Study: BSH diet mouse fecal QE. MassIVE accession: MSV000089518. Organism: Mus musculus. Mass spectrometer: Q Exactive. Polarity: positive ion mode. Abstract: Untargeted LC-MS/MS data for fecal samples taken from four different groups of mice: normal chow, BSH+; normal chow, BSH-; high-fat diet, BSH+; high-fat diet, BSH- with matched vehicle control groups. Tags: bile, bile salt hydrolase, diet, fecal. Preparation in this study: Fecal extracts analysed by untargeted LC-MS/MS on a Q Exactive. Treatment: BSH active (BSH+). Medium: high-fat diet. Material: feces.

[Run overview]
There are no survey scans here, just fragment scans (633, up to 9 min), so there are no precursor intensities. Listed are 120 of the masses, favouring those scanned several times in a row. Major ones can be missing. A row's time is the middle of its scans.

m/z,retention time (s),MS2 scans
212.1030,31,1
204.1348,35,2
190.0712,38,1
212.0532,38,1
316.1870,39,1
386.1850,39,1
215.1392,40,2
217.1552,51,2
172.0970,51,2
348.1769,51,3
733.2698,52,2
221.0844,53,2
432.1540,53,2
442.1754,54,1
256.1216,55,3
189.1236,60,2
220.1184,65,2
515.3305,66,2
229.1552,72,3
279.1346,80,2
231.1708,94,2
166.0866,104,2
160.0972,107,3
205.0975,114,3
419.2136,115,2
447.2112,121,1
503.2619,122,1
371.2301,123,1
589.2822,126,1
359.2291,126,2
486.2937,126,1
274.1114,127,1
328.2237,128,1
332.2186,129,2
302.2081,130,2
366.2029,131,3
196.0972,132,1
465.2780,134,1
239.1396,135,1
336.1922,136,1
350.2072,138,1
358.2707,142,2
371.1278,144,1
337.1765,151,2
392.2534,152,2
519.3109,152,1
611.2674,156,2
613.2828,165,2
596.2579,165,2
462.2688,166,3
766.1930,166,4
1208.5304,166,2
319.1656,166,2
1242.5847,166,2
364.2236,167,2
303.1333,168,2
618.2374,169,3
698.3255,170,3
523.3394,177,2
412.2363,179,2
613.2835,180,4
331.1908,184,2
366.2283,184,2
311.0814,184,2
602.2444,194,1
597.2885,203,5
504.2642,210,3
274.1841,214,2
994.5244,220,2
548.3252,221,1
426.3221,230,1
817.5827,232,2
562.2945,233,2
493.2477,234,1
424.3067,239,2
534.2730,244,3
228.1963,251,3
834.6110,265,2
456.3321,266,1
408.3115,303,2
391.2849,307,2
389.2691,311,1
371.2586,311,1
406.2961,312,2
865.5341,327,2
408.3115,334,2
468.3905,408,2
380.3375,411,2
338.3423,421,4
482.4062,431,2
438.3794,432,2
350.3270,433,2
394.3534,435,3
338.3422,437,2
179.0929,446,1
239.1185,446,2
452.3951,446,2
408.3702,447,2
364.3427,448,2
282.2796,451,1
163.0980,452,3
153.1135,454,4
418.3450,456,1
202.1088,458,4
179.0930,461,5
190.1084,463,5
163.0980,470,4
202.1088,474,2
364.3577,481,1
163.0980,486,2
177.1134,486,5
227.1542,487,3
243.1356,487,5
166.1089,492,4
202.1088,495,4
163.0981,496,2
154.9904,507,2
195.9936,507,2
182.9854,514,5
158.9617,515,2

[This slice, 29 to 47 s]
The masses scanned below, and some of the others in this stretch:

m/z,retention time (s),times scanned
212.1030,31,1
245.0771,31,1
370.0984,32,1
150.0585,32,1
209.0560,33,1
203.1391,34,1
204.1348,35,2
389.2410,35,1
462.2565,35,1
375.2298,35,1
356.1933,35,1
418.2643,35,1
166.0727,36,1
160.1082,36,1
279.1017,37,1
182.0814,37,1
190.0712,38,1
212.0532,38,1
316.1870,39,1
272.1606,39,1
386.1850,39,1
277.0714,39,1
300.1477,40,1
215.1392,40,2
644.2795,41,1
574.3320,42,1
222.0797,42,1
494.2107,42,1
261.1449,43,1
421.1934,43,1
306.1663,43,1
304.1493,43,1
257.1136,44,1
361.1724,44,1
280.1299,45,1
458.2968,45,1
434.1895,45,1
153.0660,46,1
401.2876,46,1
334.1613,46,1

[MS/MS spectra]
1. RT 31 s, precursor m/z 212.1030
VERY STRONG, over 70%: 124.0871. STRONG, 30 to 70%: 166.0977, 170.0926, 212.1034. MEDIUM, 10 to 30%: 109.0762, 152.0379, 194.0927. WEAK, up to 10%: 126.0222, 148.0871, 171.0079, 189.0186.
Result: Tentatively N-Acetyl-1-methyl-histidine, CC(=O)NC(Cc1cn(C)cn1)C(=O)O (C9H13N3O3, [M+H]+).
Possible structures for C9H13N3O3 [M+H]+ (probability): 51% N-Acetyl-1-methyl-histidine, CC(=O)NC(Cc1cn(C)cn1)C(=O)O; 5% N-Acetyl-3-methylhistidine, CC(=O)NC(Cc1cncn1C)C(=O)O; 44% other
Annotated peaks: 109.0762 C6H9N2+ loss of C3H5NO3; 124.0871 C6H10N3+ loss of C3H4O3; 166.0977 C8H12N3O+ loss of CH2O2; 170.0926 C7H12N3O2+ loss of C2H2O; 194.0927 C9H12N3O2+ loss of H2O; 212.1034 C9H14N3O3+ precursor

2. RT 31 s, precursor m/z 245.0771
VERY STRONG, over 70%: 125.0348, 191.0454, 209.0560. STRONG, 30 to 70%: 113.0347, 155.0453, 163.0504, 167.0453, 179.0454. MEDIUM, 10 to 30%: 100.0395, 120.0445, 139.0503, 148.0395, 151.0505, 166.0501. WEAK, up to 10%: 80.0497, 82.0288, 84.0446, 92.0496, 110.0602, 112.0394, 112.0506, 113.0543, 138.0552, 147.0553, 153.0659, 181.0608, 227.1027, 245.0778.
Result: Pseudouridine, C9H12N2O6, [M+H]+, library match (level 2). SMILES OCC1OC(c2cnc(O)nc2O)C(O)C1O.
Annotated peaks: 80.0497 C5H6N+ loss of C4H7NO6; 82.0288 C4H4NO+ loss of C5H9NO5; 84.0446 C4H6NO+ loss of C5H7NO5; 92.0496 C6H6N+ loss of C3H7NO6; 100.0395 C4H6NO2+ loss of C5H7NO4; 110.0602 C6H8NO+ loss of C3H5NO5; 112.0394 C5H6NO2+ loss of C4H7NO4; 120.0445 C7H6NO+ loss of C2H7NO5; 125.0348 C5H5N2O2+ loss of C4H8O4; 138.0552 C7H8NO2+ loss of C2H5NO4; 139.0503 C6H7N2O2+ loss of C3H6O4; 147.0553 C8H7N2O+; 148.0395 C8H6NO2+; 151.0505 C7H7N2O2+ loss of C2H6O4; 153.0659 C7H9N2O2+ loss of C2H4O4; 155.0453 C6H7N2O3+ loss of C3H6O3; 163.0504 C8H7N2O2+; 166.0501 C8H8NO3+ loss of CH5NO3; 167.0453 C7H7N2O3+ loss of C2H6O3; 179.0454 C8H7N2O3+; 181.0608 C8H9N2O3+ loss of CH2O2 + H2O; 191.0454 C9H7N2O3+ loss of 3 H2O; 209.0560 C9H9N2O4+ loss of 2 H2O; 245.0778 C9H13N2O6+ precursor

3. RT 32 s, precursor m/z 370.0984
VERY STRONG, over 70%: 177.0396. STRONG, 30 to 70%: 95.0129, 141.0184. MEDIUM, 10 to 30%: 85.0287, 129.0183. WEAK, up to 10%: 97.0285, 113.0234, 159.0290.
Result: Composition C12H20NO12+; not identified further.
Annotated peaks: 85.0287 C4H5O2+; 95.0129 C5H3O2+; 97.0285 C5H5O2+; 113.0234 C5H5O3+; 129.0183 C5H5O4+; 141.0184 C6H5O4+; 177.0396 C6H9O6+ loss of C6H11NO6

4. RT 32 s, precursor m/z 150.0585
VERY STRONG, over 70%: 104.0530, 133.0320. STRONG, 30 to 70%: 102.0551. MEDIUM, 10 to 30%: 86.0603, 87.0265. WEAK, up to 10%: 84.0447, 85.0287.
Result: Likely Methionine, CSCCC(N)C(=O)O (C5H11NO2S, [M+H]+).
Possible structures for C5H11NO2S [M+H]+ (probability): 90% Methionine, CSCCC(N)C(=O)O; 10% other
Annotated peaks: 86.0603 C4H8NO+ loss of CH4OS; 87.0265 C4H7S+ loss of CH5NO2; 102.0551 C4H8NO2+ loss of CH4S; 104.0530 C4H10NS+ loss of CH2O2; 133.0320 C5H9O2S+ loss of NH3

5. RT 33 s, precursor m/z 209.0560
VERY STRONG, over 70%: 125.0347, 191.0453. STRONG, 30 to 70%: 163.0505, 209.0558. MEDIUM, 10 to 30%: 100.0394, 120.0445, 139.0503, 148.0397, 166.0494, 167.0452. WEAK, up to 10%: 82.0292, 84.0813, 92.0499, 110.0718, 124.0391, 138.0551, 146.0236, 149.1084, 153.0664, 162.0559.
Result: Elutes with scan 2, and together they fit one molecule, C9H12N2O6, as [M+H]+ there and [M+H-2H2O]+ here. So this ion is probably C9H9N2O4+.
Annotated peaks: 82.0292 C4H4NO+ loss of C5H5NO3; 92.0499 C6H6N+ loss of C3H3NO4; 100.0394 C4H6NO2+ loss of C5H3NO2; 120.0445 C7H6NO+ loss of C2H3NO3; 125.0347 C5H5N2O2+ loss of C4H4O2; 138.0551 C7H8NO2+ loss of C2HNO2; 139.0503 C6H7N2O2+ loss of C3H2O2; 148.0397 C8H6NO2+ loss of CH3NO2; 153.0664 C7H9N2O2+ loss of C2O2; 163.0505 C8H7N2O2+ loss of CH2O2; 166.0494 C8H8NO3+ loss of HNCO; 167.0452 C7H7N2O3+ loss of C2H2O; 191.0453 C9H7N2O3+ loss of H2O; 209.0558 C9H9N2O4+ precursor

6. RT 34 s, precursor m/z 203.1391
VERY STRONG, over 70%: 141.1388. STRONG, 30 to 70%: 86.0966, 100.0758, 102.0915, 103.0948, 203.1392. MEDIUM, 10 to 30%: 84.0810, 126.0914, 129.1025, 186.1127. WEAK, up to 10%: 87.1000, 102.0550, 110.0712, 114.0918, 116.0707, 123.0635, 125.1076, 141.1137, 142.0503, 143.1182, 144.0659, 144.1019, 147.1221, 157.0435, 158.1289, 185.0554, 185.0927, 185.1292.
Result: C9H19N2O3+; most likely C9H18N2O3 as [M+H]+. No structure assigned.
Annotated peaks: 84.0810 C5H10N+ loss of C4H9NO3; 86.0966 C5H12N+ loss of C4H7NO3; 100.0758 C5H10NO+ loss of C4H9NO2; 102.0915 C5H12NO+ loss of C4H7NO2; 114.0918 C6H12NO+ loss of C3H7NO2; 116.0707 C5H10NO2+ loss of C4H9NO; 126.0914 C7H12NO+ loss of C2H7NO2; 129.1025 C6H13N2O+ loss of C3H6O2; 141.1388 C8H17N2+ loss of CH2O3; 143.1182 C7H15N2O+ loss of C2H4O2; 144.0659 C6H10NO3+ loss of C3H9N; 144.1019 C7H14NO2+ loss of C2H5NO; 186.1127 C9H16NO3+ loss of NH3; 203.1392 C9H19N2O3+ precursor

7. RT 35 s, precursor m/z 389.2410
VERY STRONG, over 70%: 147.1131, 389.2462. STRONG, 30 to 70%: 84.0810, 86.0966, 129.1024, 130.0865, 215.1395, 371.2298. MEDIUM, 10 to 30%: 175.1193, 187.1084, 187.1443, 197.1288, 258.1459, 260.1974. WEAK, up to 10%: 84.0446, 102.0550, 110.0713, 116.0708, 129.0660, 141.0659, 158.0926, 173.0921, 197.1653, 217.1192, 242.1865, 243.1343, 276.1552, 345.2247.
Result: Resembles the [M+H]+ spectrum of glutaminylleucyllysine (CC(C)CC(NC(=O)C(N)CCC(N)=O)C(=O)NC(CCCCN)C(=O)O, m/z 388.2554); the precursor differs by +O -HN. Formula C17H32N4O6, [M+H]+. Likely change: NH replaced by O (such as amide to acid). The formula is firmer than the structure.
Annotated peaks: 84.0446 C4H6NO+; 84.0810 C5H10N+; 86.0966 C5H12N+; 102.0550 C4H8NO2+; 110.0713 C5H8N3+; 116.0708 C5H10NO2+; 129.0660 C5H9N2O2+; 129.1024 C6H13N2O+; 130.0865 C6H12NO2+; 141.0659 C6H9N2O2+; 147.1131 C6H15N2O2+; 158.0926 C6H12N3O2+; 175.1193 C6H15N4O2+; 187.1084 C8H15N2O3+; 187.1443 C9H19N2O2+; 197.1288 C10H17N2O2+ loss of C7H16N2O4; 215.1395 C10H19N2O3+ loss of C7H14N2O3; 243.1343 C11H19N2O4+ loss of C6H14N2O2; 258.1459 C11H20N3O4+ loss of C6H13NO2; 260.1974 C12H26N3O3+ loss of C5H7NO3; 371.2298 C17H31N4O5+ loss of H2O

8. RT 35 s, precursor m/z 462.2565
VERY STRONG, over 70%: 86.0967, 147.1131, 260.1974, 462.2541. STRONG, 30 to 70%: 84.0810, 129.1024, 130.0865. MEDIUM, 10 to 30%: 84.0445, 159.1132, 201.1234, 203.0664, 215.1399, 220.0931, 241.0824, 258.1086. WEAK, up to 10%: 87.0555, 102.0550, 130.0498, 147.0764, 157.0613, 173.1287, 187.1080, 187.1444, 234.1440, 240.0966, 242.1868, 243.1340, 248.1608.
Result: C19H36N5O8+; most likely C19H35N5O8 as [M+H]+. No structure assigned. Likely class: Polypeptides.
Annotated peaks: 84.0445 C4H6NO+; 84.0810 C5H10N+; 86.0967 C5H12N+; 87.0555 C3H7N2O+; 102.0550 C4H8NO2+; 129.1024 C6H13N2O+; 130.0498 C5H8NO3+; 130.0865 C6H12NO2+; 147.0764 C5H11N2O3+; 147.1131 C6H15N2O2+; 157.0613 C6H9N2O3+; 159.1132 C7H15N2O2+; 173.1287 C8H17N2O2+; 187.1080 C8H15N2O3+; 187.1444 C9H19N2O2+; 201.1234 C9H17N2O3+; 203.0664 C7H11N2O5+; 215.1399 C10H19N2O3+; 220.0931 C7H14N3O5+; 241.0824 C10H13N2O5+; 242.1868 C12H24N3O2+; 243.1340 C11H19N2O4+; 248.1608 C10H22N3O4+; 258.1086 C10H16N3O5+; 260.1974 C12H26N3O3+; 462.2541 C19H36N5O8+ precursor

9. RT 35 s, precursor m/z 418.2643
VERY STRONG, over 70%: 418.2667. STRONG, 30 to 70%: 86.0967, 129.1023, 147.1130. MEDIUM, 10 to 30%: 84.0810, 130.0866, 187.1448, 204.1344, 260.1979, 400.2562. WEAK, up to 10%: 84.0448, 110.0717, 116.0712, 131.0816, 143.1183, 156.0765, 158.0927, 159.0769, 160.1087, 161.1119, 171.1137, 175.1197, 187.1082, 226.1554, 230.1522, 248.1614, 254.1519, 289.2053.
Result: C18H36N5O6+; most likely C18H35N5O6 as [M+H]+. No structure assigned.
Annotated peaks: 84.0448 C4H6NO+; 84.0810 C5H10N+; 86.0967 C5H12N+; 110.0717 C5H8N3+; 116.0712 C5H10NO2+; 129.1023 C6H13N2O+; 130.0866 C6H12NO2+; 131.0816 C5H11N2O2+; 143.1183 C7H15N2O+; 147.1130 C6H15N2O2+; 156.0765 C6H10N3O2+; 158.0927 C6H12N3O2+; 159.0769 C6H11N2O3+; 160.1087 C6H14N3O2+; 171.1137 C8H15N2O2+; 175.1197 C6H15N4O2+; 187.1082 C8H15N2O3+; 187.1448 C9H19N2O2+; 204.1344 C8H18N3O3+; 226.1554 C11H20N3O2+ loss of C7H16N2O4; 248.1614 C10H22N3O4+ loss of C8H14N2O2; 260.1979 C12H26N3O3+ loss of C6H10N2O3; 400.2562 C18H34N5O5+ loss of H2O; 418.2667 C18H36N5O6+ precursor

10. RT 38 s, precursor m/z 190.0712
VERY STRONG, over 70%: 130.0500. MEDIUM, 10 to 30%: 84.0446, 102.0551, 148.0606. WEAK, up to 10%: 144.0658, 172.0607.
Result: [M+H]+, C7H11NO5, CC(O)=NC(CCC(=O)O)C(=O)O, N-acetyl-dl-glutamic acid [level 2].
Annotated peaks: 84.0446 C4H6NO+ loss of C3H6O4; 102.0551 C4H8NO2+ loss of C3H4O3; 130.0500 C5H8NO3+ (piece *CC(N=C(C)O)C(=O)O); 144.0658 C6H10NO3+ loss of CH2O2; 148.0606 C5H10NO4+ loss of C2H2O; 172.0607 C7H10NO4+ loss of H2O

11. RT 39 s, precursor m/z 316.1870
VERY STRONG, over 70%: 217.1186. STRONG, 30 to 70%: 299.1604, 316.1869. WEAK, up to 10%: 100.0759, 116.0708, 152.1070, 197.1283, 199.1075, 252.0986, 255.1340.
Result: Tentatively Val-Pro-Thr, CC(C)C(N)C(=O)N1CCCC1C(=O)NC(C(=O)O)C(C)O or a related isomer (C14H25N3O5, [M+H]+).
Annotated peaks: 100.0759 C5H10NO+; 199.1075 C9H15N2O3+ loss of C5H11NO2; 217.1186 C9H17N2O4+ loss of C5H9NO; 299.1604 C14H23N2O5+ loss of NH3; 316.1869 C14H26N3O5+ precursor

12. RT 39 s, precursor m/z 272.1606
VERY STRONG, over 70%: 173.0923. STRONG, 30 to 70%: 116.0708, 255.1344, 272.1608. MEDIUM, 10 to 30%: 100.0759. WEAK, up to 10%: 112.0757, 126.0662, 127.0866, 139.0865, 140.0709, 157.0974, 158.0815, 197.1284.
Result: C12H22N3O4+; most likely C12H21N3O4 as [M+H]+. No structure assigned.
Annotated peaks: 100.0759 C5H10NO+ loss of C7H12N2O3; 116.0708 C5H10NO2+ loss of C7H12N2O2; 126.0662 C5H8N3O+ loss of C7H14O3; 127.0866 C6H11N2O+ loss of C6H11NO3; 157.0974 C7H13N2O2+ loss of C5H9NO2; 158.0815 C7H12NO3+ loss of C5H10N2O; 173.0923 C7H13N2O3+ loss of C5H9NO; 255.1344 C12H19N2O4+ loss of NH3; 272.1608 C12H22N3O4+ precursor

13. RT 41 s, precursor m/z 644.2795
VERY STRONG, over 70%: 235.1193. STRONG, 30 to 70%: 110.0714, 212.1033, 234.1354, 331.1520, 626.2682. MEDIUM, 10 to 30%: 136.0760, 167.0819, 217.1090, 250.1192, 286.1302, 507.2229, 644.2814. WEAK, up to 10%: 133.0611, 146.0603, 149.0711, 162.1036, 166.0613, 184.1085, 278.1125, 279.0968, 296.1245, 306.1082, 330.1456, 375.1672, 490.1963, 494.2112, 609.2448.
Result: Formula C34H35F2N7O4 ([M+H]+), rings plus double bonds: 20. No structure assigned.
Annotated peaks: 110.0714 C5H8N3+; 133.0611 C4H9N2O3+; 136.0760 C8H10NO+; 167.0819 C8H11N2O2+; 212.1033 C9H14N3O3+; 235.1193 C11H15N4O2+; 296.1245 C19H16F2N+; 375.1672 C24H21F2N2+; 609.2448 C34H31F2N6O3+ loss of H2O + NH3; 626.2682 C34H34F2N7O3+ loss of H2O; 644.2814 C34H36F2N7O4+ precursor

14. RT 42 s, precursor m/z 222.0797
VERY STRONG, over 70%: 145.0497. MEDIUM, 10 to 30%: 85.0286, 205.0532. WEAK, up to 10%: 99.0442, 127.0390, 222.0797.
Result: Composition C8H16NO4S+; not identified further.
Annotated peaks: 85.0286 C4H5O2+ loss of C4H11NO2S; 99.0442 C5H7O2+ loss of C3H9NO2S; 127.0390 C6H7O3+; 145.0497 C6H9O4+ loss of C2H7NS; 205.0532 C8H13O4S+ loss of NH3; 222.0797 C8H16NO4S+ precursor

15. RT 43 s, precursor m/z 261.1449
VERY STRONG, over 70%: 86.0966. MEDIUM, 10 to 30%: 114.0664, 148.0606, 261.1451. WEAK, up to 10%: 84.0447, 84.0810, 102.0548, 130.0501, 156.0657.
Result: Tentative: Leu-Glu (C11H20N2O5, [M+H]+), CC(C)CC(N)C(=O)NC(CCC(=O)O)C(=O)O, or a close isomer. The spectrum does not separate it from Isoleucylglutamate (CCC(C)C(N)C(=O)NC(CCC(=O)O)C(=O)O).
Annotated peaks: 84.0447 C4H6NO+ loss of C7H15NO4; 84.0810 C5H10N+ loss of C6H11NO5; 86.0966 C5H12N+ loss of C6H9NO5; 102.0548 C4H8NO2+ loss of C7H13NO3; 130.0501 C5H8NO3+ loss of C6H13NO2; 148.0606 C5H10NO4+ loss of C6H11NO; 261.1451 C11H21N2O5+ precursor

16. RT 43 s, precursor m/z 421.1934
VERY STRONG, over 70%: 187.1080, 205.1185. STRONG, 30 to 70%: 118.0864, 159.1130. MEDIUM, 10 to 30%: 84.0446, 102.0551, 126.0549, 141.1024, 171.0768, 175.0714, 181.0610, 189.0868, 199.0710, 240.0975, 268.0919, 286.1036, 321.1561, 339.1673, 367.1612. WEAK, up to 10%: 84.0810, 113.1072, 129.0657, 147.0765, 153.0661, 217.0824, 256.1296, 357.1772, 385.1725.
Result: C16H29N4O9+; most likely C16H28N4O9 as [M+H]+. No structure assigned.
Possible structures for C16H28N4O9 [M+H]+ (probability): 23% CC(C)C(NC(=O)C(CO)NC(=O)C(CO)NC(=O)C(N)CCC(=O)O)C(=O)O (in silico); 77% other
Annotated peaks: 84.0446 C4H6NO+; 84.0810 C5H10N+; 102.0551 C4H8NO2+; 113.1072 C6H13N2+; 118.0864 C5H12NO2+; 126.0549 C6H8NO2+; 129.0657 C5H9N2O2+; 141.1024 C7H13N2O+; 147.0765 C5H11N2O3+; 153.0661 C7H9N2O2+; 159.1130 C7H15N2O2+; 171.0768 C7H11N2O3+; 175.0714 C6H11N2O4+; 181.0610 C8H9N2O3+; 187.1080 C8H15N2O3+; 189.0868 C7H13N2O4+; 199.0710 C8H11N2O4+; 205.1185 C8H17N2O4+; 217.0824 C8H13N2O5+; 240.0975 C10H14N3O4+ loss of C6H15NO5; 256.1296 C11H18N3O4+ loss of C5H11NO5; 286.1036 C11H16N3O6+ loss of C5H13NO3; 339.1673 C15H23N4O5+; 357.1772 C15H25N4O6+ loss of CH2O2 + H2O; 367.1612 C16H23N4O6+ loss of 3 H2O; 385.1725 C16H25N4O7+ loss of 2 H2O

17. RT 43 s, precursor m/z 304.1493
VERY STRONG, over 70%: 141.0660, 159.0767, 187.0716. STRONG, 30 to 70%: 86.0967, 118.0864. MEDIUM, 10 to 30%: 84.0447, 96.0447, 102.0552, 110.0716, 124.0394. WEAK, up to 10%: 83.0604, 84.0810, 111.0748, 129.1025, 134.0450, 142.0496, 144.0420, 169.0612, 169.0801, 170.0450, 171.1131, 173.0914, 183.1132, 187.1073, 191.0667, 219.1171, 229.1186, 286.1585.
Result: C12H22N3O6+; most likely C12H21N3O6 as [M+H]+. No structure assigned.
Annotated peaks: 83.0604 C4H7N2+; 84.0447 C4H6NO+; 86.0967 C5H12N+; 96.0447 C5H6NO+; 102.0552 C4H8NO2+; 110.0716 C5H8N3+ loss of C7H14O6; 118.0864 C5H12NO2+ loss of C7H10N2O4; 124.0394 C6H6NO2+ loss of C6H16N2O4; 129.1025 C6H13N2O+ loss of C6H9NO5; 134.0450 C4H8NO4+ loss of C8H14N2O2; 141.0660 C6H9N2O2+ loss of C6H13NO4; 159.0767 C6H11N2O3+ loss of C6H11NO3; 169.0612 C7H9N2O3+ loss of C5H13NO3; 170.0450 C7H8NO4+ loss of C5H14N2O2; 171.1131 C8H15N2O2+ loss of C4H7NO4; 173.0914 C7H13N2O3+ loss of C5H9NO3; 183.1132 C9H15N2O2+ loss of C3H7NO4; 187.0716 C7H11N2O4+ loss of C5H11NO2; 187.1073 C8H15N2O3+ loss of C4H7NO3; 191.0667 C6H11N2O5+ loss of C6H11NO; 229.1186 C10H17N2O4+ loss of C2H5NO2

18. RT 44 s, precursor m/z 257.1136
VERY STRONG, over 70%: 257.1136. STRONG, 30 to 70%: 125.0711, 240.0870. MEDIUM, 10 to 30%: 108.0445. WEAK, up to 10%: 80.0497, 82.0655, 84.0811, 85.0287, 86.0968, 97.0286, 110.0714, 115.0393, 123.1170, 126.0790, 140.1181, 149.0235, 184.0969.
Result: Composition C11H17N2O5+; not identified further.
Annotated peaks: 82.0655 C5H8N+ loss of C6H9NO5; 84.0811 C5H10N+ loss of C6H7NO5; 97.0286 C5H5O2+ loss of C6H12N2O3; 108.0445 C6H6NO+ loss of C5H11NO4; 123.1170 C9H15+ loss of C2H2N2O5; 125.0711 C6H9N2O+ loss of C5H8O4; 149.0235 C8H5O3+; 184.0969 C9H14NO3+ loss of C2H3NO2; 240.0870 C11H14NO5+ loss of NH3; 257.1136 C11H17N2O5+ precursor

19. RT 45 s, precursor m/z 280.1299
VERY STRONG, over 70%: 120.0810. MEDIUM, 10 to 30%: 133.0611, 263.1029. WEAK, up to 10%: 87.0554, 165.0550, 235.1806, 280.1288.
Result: Composition C13H18N3O4+; not identified further.
Annotated peaks: 120.0810 C8H10N+ loss of C5H8N2O4; 133.0611 C4H9N2O3+ loss of C9H9NO; 263.1029 C13H15N2O4+ loss of NH3; 280.1288 C13H18N3O4+ precursor

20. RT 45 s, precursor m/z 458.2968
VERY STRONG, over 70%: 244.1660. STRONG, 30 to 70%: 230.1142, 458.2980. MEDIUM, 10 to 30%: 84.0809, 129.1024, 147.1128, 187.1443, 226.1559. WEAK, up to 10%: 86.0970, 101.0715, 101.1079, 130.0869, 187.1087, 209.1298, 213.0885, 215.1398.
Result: Composition C21H40N5O6+; not identified further.
Annotated peaks: 84.0809 C5H10N+; 86.0970 C5H12N+; 101.0715 C4H9N2O+; 101.1079 C5H13N2+; 129.1024 C6H13N2O+; 130.0869 C6H12NO2+; 147.1128 C6H15N2O2+; 187.1087 C8H15N2O3+; 187.1443 C9H19N2O2+; 209.1298 C11H17N2O2+; 215.1398 C10H19N2O3+; 226.1559 C11H20N3O2+; 230.1142 C9H16N3O4+; 244.1660 C11H22N3O3+; 458.2980 C21H40N5O6+ precursor

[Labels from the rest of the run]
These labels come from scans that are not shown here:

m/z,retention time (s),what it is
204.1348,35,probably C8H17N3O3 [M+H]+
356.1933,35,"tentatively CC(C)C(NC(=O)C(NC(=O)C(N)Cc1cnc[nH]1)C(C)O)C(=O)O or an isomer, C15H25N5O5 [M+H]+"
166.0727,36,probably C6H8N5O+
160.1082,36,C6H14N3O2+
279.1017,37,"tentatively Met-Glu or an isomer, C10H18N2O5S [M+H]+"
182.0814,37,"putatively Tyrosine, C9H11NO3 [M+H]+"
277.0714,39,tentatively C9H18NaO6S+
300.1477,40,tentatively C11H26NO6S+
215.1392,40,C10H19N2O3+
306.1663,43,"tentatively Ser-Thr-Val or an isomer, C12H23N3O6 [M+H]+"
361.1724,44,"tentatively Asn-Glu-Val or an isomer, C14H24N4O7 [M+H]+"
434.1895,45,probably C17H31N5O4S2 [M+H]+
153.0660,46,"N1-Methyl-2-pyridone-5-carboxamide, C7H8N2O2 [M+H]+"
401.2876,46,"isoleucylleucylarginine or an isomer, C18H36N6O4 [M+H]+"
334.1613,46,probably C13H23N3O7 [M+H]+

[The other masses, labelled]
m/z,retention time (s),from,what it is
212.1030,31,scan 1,"tentatively N-Acetyl-1-methyl-histidine, C9H13N3O3 [M+H]+"
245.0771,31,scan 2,"putatively Pseudouridine, C9H12N2O6 [M+H]+"
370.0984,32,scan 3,C12H20NO12+
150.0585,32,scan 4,"likely Methionine, C5H11NO2S [M+H]+"
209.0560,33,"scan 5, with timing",probably [M+H-2H2O]+ of the molecule that gives 245.0771 (putatively Pseudouridine)
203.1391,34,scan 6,probably C9H18N2O3 [M+H]+
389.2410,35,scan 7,probably C17H32N4O6 [M+H]+
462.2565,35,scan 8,probably C19H35N5O8 [M+H]+
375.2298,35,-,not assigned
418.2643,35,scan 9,probably C18H35N5O6 [M+H]+
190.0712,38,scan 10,"putatively N-acetyl-dl-glutamic acid, C7H11NO5 [M+H]+"
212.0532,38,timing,probably [M+Na]+ of the molecule that gives 190.0712 (putatively N-acetyl-dl-glutamic acid)
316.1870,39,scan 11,"tentatively Val-Pro-Thr or an isomer, C14H25N3O5 [M+H]+"
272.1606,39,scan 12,probably C12H21N3O4 [M+H]+
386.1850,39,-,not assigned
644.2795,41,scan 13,probably C34H35F2N7O4 [M+H]+
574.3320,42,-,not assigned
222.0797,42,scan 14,C8H16NO4S+
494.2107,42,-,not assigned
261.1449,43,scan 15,"tentatively Leu-Glu or an isomer, C11H20N2O5 [M+H]+"
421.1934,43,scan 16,probably C16H28N4O9 [M+H]+
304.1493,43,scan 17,probably C12H21N3O6 [M+H]+
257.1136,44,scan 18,C11H17N2O5+
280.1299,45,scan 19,C13H18N3O4+
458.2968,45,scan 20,C21H40N5O6+

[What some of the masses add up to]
- At 31 s, 2 masses probably come from one molecule, putatively Pseudouridine (C9H12N2O6): 245.0771 [M+H]+ and 209.0560 [M+H-2H2O]+.
- At 38 s, 2 masses probably come from one molecule, putatively N-acetyl-dl-glutamic acid (C7H11NO5): 190.0712 [M+H]+ and 212.0532 [M+Na]+.